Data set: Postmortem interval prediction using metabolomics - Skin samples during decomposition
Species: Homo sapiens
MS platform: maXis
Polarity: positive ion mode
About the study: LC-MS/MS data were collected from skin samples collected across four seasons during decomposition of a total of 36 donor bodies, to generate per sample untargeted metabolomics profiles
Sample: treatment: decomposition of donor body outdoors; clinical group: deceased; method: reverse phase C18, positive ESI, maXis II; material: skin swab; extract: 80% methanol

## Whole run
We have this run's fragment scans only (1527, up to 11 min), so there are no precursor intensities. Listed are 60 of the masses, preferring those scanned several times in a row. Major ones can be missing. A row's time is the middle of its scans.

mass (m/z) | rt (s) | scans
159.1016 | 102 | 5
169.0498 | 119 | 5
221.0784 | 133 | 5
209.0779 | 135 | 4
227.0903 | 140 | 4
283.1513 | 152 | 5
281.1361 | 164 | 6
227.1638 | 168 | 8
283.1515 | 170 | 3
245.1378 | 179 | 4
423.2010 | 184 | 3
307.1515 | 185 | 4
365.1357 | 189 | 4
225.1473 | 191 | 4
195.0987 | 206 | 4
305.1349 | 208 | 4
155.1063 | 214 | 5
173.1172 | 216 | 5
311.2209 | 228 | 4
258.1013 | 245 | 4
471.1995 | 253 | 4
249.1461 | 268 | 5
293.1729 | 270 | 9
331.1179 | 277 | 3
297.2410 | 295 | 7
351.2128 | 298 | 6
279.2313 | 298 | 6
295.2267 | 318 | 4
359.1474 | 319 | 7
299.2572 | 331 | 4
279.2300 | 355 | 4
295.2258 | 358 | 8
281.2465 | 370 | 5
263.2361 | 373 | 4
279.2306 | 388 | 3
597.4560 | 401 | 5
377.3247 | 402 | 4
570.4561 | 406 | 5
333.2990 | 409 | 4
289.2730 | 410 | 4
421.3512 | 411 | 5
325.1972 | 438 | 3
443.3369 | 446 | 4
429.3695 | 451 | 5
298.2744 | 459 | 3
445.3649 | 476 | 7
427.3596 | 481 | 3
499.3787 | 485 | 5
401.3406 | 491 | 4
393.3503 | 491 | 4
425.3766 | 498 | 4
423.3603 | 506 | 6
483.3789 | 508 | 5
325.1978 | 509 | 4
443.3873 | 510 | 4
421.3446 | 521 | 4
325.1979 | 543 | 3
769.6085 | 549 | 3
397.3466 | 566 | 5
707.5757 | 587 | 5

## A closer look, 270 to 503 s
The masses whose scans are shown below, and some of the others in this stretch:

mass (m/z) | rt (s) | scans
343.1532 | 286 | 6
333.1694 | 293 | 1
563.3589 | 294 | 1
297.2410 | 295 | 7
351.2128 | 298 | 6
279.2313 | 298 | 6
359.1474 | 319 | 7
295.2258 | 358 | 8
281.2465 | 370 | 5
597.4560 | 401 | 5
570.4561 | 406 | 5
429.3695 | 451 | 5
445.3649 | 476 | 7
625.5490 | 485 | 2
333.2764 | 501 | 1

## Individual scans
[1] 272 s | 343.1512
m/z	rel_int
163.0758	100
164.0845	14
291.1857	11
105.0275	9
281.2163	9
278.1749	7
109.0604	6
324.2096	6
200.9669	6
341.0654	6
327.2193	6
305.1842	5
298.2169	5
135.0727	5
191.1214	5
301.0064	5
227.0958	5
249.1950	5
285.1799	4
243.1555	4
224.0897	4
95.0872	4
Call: Tentatively Di(propylene glycol) dibenzoate, CC(COCC(C)OC(=O)c1ccccc1)OC(=O)c1ccccc1 or a related isomer (C20H22O5, [M+H]+).
Ranked candidates for C20H22O5 [M+H]+: Di(propylene glycol) dibenzoate, CC(COCC(C)OC(=O)c1ccccc1)OC(=O)c1ccccc1 0.43 | other 0.57
Peaks: 163.0758 C10H11O2+

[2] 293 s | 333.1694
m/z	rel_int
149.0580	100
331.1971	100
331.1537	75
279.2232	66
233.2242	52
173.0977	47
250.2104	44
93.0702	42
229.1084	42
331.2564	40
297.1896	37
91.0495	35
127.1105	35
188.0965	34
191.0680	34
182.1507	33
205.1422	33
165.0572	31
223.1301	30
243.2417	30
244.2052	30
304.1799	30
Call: Ion formula probably C17H26NaO5+. Another ion of the same compound would help confirm this.

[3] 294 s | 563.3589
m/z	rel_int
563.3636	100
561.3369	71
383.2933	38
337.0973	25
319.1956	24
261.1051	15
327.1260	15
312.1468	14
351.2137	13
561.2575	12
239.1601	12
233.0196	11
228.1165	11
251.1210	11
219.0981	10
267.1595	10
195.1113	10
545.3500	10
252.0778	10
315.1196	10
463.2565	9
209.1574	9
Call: Neutral losses: H2O to 545.3500, C6H12O6 to 383.2933. No confident formula. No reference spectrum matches.

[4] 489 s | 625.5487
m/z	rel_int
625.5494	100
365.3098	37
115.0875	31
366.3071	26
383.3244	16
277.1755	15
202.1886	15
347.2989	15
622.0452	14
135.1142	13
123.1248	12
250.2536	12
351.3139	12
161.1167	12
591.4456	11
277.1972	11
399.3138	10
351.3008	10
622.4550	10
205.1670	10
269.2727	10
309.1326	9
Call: Low-mass fragments fit 115.0875 C5H11N2O+. No confident formula. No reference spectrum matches.

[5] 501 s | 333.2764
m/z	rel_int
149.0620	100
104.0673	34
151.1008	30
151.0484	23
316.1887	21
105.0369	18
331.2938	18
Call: Ion formula probably C20H38NaO2+. Another ion of the same compound would help confirm this. Much of the strong signal is not assigned to this ion.

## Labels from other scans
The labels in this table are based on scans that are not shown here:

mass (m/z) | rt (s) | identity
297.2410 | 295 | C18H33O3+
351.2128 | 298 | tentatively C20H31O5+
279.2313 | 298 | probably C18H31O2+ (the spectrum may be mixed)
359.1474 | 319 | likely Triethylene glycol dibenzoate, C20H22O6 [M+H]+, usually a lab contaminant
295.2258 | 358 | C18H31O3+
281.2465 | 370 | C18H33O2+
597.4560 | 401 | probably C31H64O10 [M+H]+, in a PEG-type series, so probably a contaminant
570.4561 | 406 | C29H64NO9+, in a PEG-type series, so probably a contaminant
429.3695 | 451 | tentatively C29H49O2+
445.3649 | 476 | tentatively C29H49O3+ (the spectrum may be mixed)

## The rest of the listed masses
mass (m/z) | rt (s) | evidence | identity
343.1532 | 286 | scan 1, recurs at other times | tentatively Di(propylene glycol) dibenzoate or an isomer, C20H22O5 [M+H]+, usually a lab contaminant (perhaps background, or a peak's tail)
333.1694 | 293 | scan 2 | tentatively C17H26NaO5+
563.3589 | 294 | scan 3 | unassigned
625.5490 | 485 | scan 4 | unassigned
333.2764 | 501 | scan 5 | tentatively C20H38NaO2+ (the spectrum may be mixed)